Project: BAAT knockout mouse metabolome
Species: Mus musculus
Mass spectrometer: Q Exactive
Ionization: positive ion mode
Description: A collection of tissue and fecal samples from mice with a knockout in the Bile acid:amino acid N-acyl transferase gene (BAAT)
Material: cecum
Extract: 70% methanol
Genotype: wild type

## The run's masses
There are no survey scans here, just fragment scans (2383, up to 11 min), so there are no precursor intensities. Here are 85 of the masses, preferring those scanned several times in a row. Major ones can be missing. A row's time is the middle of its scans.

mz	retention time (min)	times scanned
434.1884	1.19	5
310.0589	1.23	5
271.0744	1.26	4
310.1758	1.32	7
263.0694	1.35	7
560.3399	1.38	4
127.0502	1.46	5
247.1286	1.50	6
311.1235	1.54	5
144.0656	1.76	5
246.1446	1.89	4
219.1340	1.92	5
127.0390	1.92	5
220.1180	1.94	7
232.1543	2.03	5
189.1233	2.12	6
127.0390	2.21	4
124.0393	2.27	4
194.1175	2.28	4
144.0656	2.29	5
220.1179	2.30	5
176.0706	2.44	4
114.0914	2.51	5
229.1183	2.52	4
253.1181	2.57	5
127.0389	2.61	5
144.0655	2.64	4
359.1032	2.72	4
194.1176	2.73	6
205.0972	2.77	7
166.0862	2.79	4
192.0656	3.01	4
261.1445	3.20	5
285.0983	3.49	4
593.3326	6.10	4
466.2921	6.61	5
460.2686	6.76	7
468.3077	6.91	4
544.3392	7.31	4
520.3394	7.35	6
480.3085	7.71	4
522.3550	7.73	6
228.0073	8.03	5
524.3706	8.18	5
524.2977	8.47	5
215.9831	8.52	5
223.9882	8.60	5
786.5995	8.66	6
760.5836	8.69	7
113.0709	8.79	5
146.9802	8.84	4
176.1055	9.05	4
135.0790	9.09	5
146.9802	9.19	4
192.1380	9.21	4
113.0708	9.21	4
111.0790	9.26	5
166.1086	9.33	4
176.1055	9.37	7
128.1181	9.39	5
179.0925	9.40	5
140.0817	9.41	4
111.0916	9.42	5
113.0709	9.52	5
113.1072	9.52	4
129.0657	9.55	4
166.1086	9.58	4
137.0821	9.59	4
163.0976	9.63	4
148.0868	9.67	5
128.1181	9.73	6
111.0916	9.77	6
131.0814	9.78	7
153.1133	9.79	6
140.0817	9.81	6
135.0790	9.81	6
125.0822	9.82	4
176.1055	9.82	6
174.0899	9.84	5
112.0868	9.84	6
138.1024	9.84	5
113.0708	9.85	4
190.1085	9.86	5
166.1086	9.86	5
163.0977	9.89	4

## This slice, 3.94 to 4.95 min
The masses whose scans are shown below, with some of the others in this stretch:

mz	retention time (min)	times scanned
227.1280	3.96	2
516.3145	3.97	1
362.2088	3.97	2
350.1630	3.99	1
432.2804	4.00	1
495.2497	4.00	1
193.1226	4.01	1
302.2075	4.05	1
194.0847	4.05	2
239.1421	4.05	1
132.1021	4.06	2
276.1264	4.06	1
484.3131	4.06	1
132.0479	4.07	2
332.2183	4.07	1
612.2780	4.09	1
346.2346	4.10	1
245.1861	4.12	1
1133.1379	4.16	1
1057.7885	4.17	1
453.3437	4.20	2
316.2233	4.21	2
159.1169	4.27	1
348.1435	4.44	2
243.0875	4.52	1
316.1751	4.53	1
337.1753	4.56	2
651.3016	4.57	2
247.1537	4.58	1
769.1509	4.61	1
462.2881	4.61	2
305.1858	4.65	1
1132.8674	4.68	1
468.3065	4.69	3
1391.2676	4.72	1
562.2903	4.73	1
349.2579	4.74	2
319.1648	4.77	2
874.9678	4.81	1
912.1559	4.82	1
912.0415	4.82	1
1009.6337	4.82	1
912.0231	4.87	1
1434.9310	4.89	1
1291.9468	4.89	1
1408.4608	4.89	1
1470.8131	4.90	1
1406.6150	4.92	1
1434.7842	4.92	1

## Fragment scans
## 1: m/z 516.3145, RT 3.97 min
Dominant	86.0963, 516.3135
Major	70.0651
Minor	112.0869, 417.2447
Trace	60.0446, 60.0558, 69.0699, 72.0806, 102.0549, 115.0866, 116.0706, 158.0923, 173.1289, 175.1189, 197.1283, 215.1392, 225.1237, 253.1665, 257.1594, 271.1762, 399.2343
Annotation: Ion C22H42N7O7+, likely [M+H]+ of C22H41N7O7; structure open.
Peak formulas, by exact mass: 516.3135 C22H42N7O7+ precursor; 417.2447 C17H33N6O6+ (C5H9NO lost); 175.1189 C6H15N4O2+; 115.0866 C5H11N2O+; 112.0869 C5H10N3+; 86.0963 C5H12N+; 72.0806 C4H10N+; 70.0651 C4H8N+; 69.0699 C5H9+; 60.0446 C2H6NO+

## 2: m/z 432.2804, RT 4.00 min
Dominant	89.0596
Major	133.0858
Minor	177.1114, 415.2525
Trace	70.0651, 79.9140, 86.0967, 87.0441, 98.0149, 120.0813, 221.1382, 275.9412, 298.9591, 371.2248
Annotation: [M+NH4]+ of C18H38O10, probably Nonaethylene glycol, OCCOCCOCCOCCOCCOCCOCCOCCOCCO. Likely class: Organooxygen compounds.
Peak formulas, by exact mass: 415.2525 C18H39O10+ (NH3 lost); 221.1382 C10H21O5+ (*CCOCCOCCOCCOCCO); 177.1114 C8H17O4+ (*CCOCCOCCOCCO); 133.0858 C6H13O3+ (*CCOCCOCCO); 89.0596 C4H9O2+ (*CCOCCO); 87.0441 C4H7O2+
Chance of each structure for C18H38O10 [M+NH4]+: Nonaethylene glycol, OCCOCCOCCOCCOCCOCCOCCOCCOCCO (0.87); none of these (0.13)

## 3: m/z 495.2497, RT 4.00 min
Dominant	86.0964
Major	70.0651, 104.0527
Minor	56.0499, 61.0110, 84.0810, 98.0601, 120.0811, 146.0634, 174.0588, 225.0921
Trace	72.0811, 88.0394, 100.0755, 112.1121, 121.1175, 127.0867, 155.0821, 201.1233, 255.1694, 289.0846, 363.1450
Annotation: By mass alone: 127.0867 C6H11N2O+, 120.0811 C8H10N+, 112.1121 C7H14N+, 100.0755 C5H10NO+, 98.0601 C5H8NO+, 88.0394 C3H6NO2+, 86.0964 C5H12N+, 84.0810 C5H10N+, 70.0651 C4H8N+, 56.0499 C3H6N+. Tentative formulas, best first: C23H40N2NaO6S+, score 0.16.

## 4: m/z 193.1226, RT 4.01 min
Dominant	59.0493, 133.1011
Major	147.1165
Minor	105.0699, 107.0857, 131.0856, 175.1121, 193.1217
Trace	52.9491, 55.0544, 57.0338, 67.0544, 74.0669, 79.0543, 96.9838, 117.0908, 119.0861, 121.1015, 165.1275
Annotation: [M+H-H2O]+ of C12H18O3, probably Jasmonic acid, CCC=CCC1C(=O)CCC1CC(=O)O.
Peak formulas, by exact mass: 193.1217 C12H17O2+ precursor; 175.1121 C12H15O+ (H2O lost); 165.1275 C11H17O+ (CO lost); 147.1165 C11H15+ (CH2O2 lost); 133.1011 C10H13+ (C2H4O2 lost); 131.0856 C10H11+ (C2H6O2 lost); 121.1015 C9H13+ (C3H4O2 lost); 119.0861 C9H11+ (C3H6O2 lost); 117.0908 C6H13O2+ (C6H4 lost); 107.0857 C8H11+ (C4H6O2 lost); 105.0699 C8H9+ (C4H8O2 lost); 79.0543 C6H7+ (C6H10O2 lost); 67.0544 C5H7+ (C7H10O2 lost); 59.0493 C3H7O+ (C9H10O lost); 57.0338 C3H5O+ (C9H12O lost)
Chance of each structure for C12H18O3 [M+H-H2O]+: Jasmonic acid, CCC=CCC1C(=O)CCC1CC(=O)O (0.75); none of these (0.25)

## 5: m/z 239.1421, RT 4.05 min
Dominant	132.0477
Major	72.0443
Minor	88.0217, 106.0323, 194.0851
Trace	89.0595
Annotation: Neutral losses: C2H7N to 194.0851. By mass alone: 89.0595 C4H9O2+.

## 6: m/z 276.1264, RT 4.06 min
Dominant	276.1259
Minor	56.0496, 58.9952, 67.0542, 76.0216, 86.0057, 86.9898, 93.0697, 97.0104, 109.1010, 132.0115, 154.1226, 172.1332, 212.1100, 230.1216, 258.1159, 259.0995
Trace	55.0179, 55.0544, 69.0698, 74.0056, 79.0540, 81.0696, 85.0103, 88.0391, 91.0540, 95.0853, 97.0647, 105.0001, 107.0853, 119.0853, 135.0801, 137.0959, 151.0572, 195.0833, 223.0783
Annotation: [M+H]+ of C12H21NO4S; best candidate, uncertain: 2-(7-carboxyheptyl)-1,3-thiazolidine-4-carboxylic acid, O=C(O)CCCCCCCC1NC(C(=O)O)CS1. Likely class: Carboxylic acids and derivatives.
Peak formulas, by exact mass: 276.1259 C12H22NO4S+ precursor; 259.0995 C12H19O4S+ (NH3 lost); 258.1159 C12H20NO3S+ (H2O lost); 230.1216 C11H20NO2S+ (CH2O2 lost); 223.0783 C12H15O2S+ (2 H2O + NH3 lost); 212.1100 C11H18NOS+ (CH2O2 + H2O lost); 195.0833 C11H15OS+; 172.1332 C9H18NO2+ (C3H4O2S lost); 154.1226 C9H16NO+ (C3H6O3S lost); 151.0572 C9H11S+; 137.0959 C9H13O+ (C3H9NO3S lost); 135.0801 C9H11O+; 132.0115 C4H6NO2S+ (C8H16O2 lost); 119.0853 C9H11+; 109.1010 C8H13+ (C4H9NO4S lost); 107.0853 C8H11+ (C4H11NO4S lost); 105.0001 C3H5O2S+ (C9H17NO2 lost); 97.0647 C6H9O+ (C6H13NO3S lost); 97.0104 C5H5S+ (C7H17NO4 lost); 95.0853 C7H11+ (C5H11NO4S lost); 93.0697 C7H9+ (C5H13NO4S lost); 91.0540 C7H7+; 88.0391 C3H6NO2+ (C9H16O2S lost); 86.9898 C3H3OS+ (C9H19NO3 lost); 86.0057 C3H4NS+ (C9H18O4 lost); 85.0103 C4H5S+ (C8H17NO4 lost); 81.0696 C6H9+ (C6H13NO4S lost); 79.0540 C6H7+ (C6H15NO4S lost); 76.0216 C2H6NS+; 74.0056 C2H4NS+; 69.0698 C5H9+; 67.0542 C5H7+; 58.9952 C2H3S+; 56.0496 C3H6N+; 55.0544 C4H7+; 55.0179 C3H3O+
Chance of each structure for C12H21NO4S [M+H]+: 2-(7-carboxyheptyl)-1,3-thiazolidine-4-carboxylic acid, O=C(O)CCCCCCCC1NC(C(=O)O)CS1 (0.68); none of these (0.32)

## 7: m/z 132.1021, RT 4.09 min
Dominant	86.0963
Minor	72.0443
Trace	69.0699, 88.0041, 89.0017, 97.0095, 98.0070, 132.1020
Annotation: Tentatively Leucine, CC(C)CC(N)C(=O)O or a related isomer (C6H13NO2, [M+H]+).
Peak formulas, by exact mass: 132.1020 C6H14NO2+ precursor; 86.0963 C5H12N+ (CH2O2 lost); 72.0443 C3H6NO+ (C3H8O lost)

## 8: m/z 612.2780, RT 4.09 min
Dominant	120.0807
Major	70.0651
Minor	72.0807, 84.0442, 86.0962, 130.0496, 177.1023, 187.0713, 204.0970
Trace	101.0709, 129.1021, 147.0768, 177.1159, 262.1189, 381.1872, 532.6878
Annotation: By mass alone: 147.0768 C5H11N2O3+, 130.0496 C5H8NO3+, 129.1021 C6H13N2O+, 120.0807 C8H10N+, 101.0709 C4H9N2O+, 86.0962 C5H12N+, 84.0442 C4H6NO+, 72.0807 C4H10N+, 70.0651 C4H8N+.

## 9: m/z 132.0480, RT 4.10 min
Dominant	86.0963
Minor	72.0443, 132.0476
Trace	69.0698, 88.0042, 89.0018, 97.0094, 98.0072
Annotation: By mass alone: 72.0443 C3H6NO+.

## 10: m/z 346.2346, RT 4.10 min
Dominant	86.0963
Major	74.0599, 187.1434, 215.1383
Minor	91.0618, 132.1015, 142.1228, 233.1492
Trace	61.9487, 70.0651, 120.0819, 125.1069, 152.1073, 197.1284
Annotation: Ion C16H32N3O5+, likely [M+H]+ of C16H31N3O5; structure open. Likely class: Polypeptides.
Peak formulas, by exact mass: 233.1492 C10H21N2O4+ (C6H11NO lost); 215.1383 C10H19N2O3+ (C6H13NO2 lost); 197.1284 C10H17N2O2+ (C6H15NO3 lost); 187.1434 C9H19N2O2+ (C7H13NO3 lost); 152.1073 C9H14NO+ (C7H18N2O4 lost); 142.1228 C8H16NO+; 132.1015 C6H14NO2+; 125.1069 C7H13N2+; 86.0963 C5H12N+; 74.0599 C3H8NO+; 70.0651 C4H8N+
Chance of each structure for C16H31N3O5 [M+H]+: Thr-Ile-Ile, CCC(C)C(NC(=O)C(NC(=O)C(N)C(C)O)C(C)CC)C(=O)O (0.13); Thr-Ile-Leu, CCC(C)C(NC(=O)C(N)C(C)O)C(=O)NC(CC(C)C)C(=O)O (0.07); Thr-Leu-Ile, CCC(C)C(NC(=O)C(CC(C)C)NC(=O)C(N)C(C)O)C(=O)O (0.05); none of these (0.75)

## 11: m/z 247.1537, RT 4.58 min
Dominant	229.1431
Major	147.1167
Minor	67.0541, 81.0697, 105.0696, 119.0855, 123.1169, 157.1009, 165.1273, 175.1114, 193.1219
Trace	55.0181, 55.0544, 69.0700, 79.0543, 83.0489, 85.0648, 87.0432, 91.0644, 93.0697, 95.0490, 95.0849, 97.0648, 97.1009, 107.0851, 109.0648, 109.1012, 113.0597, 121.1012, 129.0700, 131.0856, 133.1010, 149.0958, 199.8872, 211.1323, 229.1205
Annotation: Ion C12H23O5+, likely [M+H]+ of C12H22O5; structure open.
Peak formulas, by exact mass: 229.1431 C12H21O4+ (H2O lost); 211.1323 C12H19O3+ (2 H2O lost); 193.1219 C12H17O2+ (3 H2O lost); 175.1114 C12H15O+; 165.1273 C11H17O+; 157.1009 C12H13+; 147.1167 C11H15+; 133.1010 C10H13+; 131.0856 C10H11+; 129.0700 C10H9+; 123.1169 C9H15+ (C3H8O5 lost); 121.1012 C9H13+; 119.0855 C9H11+; 109.1012 C8H13+ (C4H10O5 lost); 109.0648 C7H9O+; 107.0851 C8H11+; 105.0696 C8H9+; 97.0648 C6H9O+ (C6H14O4 lost); 93.0697 C7H9+; 81.0697 C6H9+ (C6H14O5 lost); 79.0543 C6H7+; 69.0700 C5H9+ (C7H14O5 lost); 67.0541 C5H7+ (C7H16O5 lost)

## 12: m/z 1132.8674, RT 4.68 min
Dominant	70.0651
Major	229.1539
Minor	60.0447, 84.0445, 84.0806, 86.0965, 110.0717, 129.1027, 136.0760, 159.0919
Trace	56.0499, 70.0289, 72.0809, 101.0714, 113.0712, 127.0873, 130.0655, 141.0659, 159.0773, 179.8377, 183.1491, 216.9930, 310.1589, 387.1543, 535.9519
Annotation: By mass alone: 159.0919 C10H11N2+, 141.0659 C6H9N2O2+, 136.0760 C8H10NO+, 130.0655 C9H8N+, 129.1027 C6H13N2O+, 113.0712 C5H9N2O+, 101.0714 C4H9N2O+, 86.0965 C5H12N+, 84.0806 C5H10N+, 84.0445 C4H6NO+, 72.0809 C4H10N+, 70.0651 C4H8N+, 60.0447 C2H6NO+.

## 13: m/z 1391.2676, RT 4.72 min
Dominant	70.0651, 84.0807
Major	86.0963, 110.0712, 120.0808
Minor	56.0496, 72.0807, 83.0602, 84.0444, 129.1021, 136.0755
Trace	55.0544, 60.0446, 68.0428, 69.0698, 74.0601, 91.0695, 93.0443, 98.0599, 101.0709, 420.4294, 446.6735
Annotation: By mass alone: 136.0755 C8H10NO+, 129.1021 C6H13N2O+, 120.0808 C8H10N+, 110.0712 C5H8N3+, 101.0709 C4H9N2O+, 98.0599 C5H8NO+, 93.0443 C5H5N2+, 86.0963 C5H12N+, 84.0807 C5H10N+, 84.0444 C4H6NO+, 83.0602 C4H7N2+, 72.0807 C4H10N+, 70.0651 C4H8N+, 69.0698 C5H9+, 60.0446 C2H6NO+, 56.0496 C3H6N+, 55.0544 C4H7+.

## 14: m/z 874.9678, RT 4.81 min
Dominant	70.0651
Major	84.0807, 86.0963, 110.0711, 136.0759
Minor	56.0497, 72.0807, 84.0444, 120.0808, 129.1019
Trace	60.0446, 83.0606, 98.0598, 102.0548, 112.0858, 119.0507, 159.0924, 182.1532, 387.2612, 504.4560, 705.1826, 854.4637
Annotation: By mass alone: 136.0759 C8H10NO+, 129.1019 C6H13N2O+, 120.0808 C8H10N+, 110.0711 C5H8N3+, 102.0548 C4H8NO2+, 98.0598 C5H8NO+, 86.0963 C5H12N+, 84.0807 C5H10N+, 84.0444 C4H6NO+, 83.0606 C4H7N2+, 72.0807 C4H10N+, 70.0651 C4H8N+, 60.0446 C2H6NO+, 56.0497 C3H6N+.

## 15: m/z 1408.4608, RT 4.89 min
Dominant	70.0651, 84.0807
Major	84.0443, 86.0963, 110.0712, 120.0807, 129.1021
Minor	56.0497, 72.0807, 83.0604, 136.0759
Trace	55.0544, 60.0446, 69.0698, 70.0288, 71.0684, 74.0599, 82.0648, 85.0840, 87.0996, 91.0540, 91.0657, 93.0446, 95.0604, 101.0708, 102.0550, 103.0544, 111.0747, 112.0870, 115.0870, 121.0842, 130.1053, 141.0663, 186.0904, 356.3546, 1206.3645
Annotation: By mass alone: 136.0759 C8H10NO+, 129.1021 C6H13N2O+, 120.0807 C8H10N+, 110.0712 C5H8N3+, 103.0544 C8H7+, 102.0550 C4H8NO2+, 101.0708 C4H9N2O+, 93.0446 C5H5N2+, 91.0540 C7H7+, 86.0963 C5H12N+, 84.0807 C5H10N+, 84.0443 C4H6NO+, 83.0604 C4H7N2+, 72.0807 C4H10N+, 70.0651 C4H8N+, 56.0497 C3H6N+, 55.0544 C4H7+.

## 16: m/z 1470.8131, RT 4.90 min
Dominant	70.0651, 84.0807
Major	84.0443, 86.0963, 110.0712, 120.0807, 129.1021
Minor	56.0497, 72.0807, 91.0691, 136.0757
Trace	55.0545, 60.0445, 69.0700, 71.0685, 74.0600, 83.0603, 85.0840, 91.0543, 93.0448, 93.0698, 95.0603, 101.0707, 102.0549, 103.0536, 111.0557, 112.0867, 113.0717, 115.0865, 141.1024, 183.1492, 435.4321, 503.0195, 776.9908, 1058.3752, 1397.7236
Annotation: By mass alone: 136.0757 C8H10NO+, 129.1021 C6H13N2O+, 120.0807 C8H10N+, 115.0865 C5H11N2O+, 110.0712 C5H8N3+, 102.0549 C4H8NO2+, 101.0707 C4H9N2O+, 93.0448 C5H5N2+, 91.0543 C7H7+, 86.0963 C5H12N+, 84.0807 C5H10N+, 84.0443 C4H6NO+, 83.0603 C4H7N2+, 72.0807 C4H10N+, 70.0651 C4H8N+, 56.0497 C3H6N+, 55.0545 C4H7+.

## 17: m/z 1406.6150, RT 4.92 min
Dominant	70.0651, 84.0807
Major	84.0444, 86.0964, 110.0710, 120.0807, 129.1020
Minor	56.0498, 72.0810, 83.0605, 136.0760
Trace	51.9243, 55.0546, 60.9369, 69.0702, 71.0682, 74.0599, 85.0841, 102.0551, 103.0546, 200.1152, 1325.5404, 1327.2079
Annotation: By mass alone: 136.0760 C8H10NO+, 129.1020 C6H13N2O+, 120.0807 C8H10N+, 110.0710 C5H8N3+, 103.0546 C8H7+, 102.0551 C4H8NO2+, 86.0964 C5H12N+, 84.0807 C5H10N+, 84.0444 C4H6NO+, 83.0605 C4H7N2+, 74.0599 C3H8NO+, 72.0810 C4H10N+, 70.0651 C4H8N+, 69.0702 C5H9+, 56.0498 C3H6N+, 55.0546 C4H7+.

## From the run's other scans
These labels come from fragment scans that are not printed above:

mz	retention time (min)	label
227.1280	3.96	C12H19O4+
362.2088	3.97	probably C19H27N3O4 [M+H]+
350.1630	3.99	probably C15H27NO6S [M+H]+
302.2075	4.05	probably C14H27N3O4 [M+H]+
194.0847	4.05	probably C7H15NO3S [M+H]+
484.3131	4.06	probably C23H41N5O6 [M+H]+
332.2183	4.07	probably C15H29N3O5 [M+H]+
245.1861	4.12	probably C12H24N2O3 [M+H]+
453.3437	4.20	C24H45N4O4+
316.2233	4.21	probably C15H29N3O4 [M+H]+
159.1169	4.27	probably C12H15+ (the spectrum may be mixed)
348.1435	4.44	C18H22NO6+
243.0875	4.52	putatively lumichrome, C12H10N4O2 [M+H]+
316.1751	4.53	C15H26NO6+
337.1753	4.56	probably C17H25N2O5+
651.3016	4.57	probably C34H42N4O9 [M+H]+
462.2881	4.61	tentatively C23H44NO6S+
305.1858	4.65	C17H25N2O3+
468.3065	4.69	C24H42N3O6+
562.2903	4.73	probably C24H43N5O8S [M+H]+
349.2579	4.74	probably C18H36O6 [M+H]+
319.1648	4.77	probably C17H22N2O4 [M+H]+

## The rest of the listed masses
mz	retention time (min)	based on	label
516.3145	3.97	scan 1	probably C22H41N7O7 [M+H]+
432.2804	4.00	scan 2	likely Nonaethylene glycol, C18H38O10 [M+NH4]+, usually a lab contaminant
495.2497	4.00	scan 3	not assigned
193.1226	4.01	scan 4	likely Jasmonic acid, C12H18O3 [M+H-H2O]+
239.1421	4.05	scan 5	not assigned
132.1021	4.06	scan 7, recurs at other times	tentatively Leucine or an isomer, C6H13NO2 [M+H]+ (perhaps background, or a peak's tail)
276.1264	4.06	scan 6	tentatively 2-(7-carboxyheptyl)-1,3-thiazolidine-4-carboxylic acid, C12H21NO4S [M+H]+
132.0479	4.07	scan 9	not assigned
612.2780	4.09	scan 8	not assigned
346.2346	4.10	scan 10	probably C16H31N3O5 [M+H]+
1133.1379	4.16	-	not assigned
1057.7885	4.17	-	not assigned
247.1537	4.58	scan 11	probably C12H22O5 [M+H]+
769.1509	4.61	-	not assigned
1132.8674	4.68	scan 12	not assigned
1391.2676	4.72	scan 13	not assigned
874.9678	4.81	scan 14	not assigned
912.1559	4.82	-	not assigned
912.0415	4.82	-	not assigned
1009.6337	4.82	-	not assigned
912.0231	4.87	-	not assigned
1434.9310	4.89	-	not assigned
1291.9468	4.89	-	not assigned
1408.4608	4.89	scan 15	not assigned
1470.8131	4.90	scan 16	not assigned
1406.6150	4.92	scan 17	not assigned
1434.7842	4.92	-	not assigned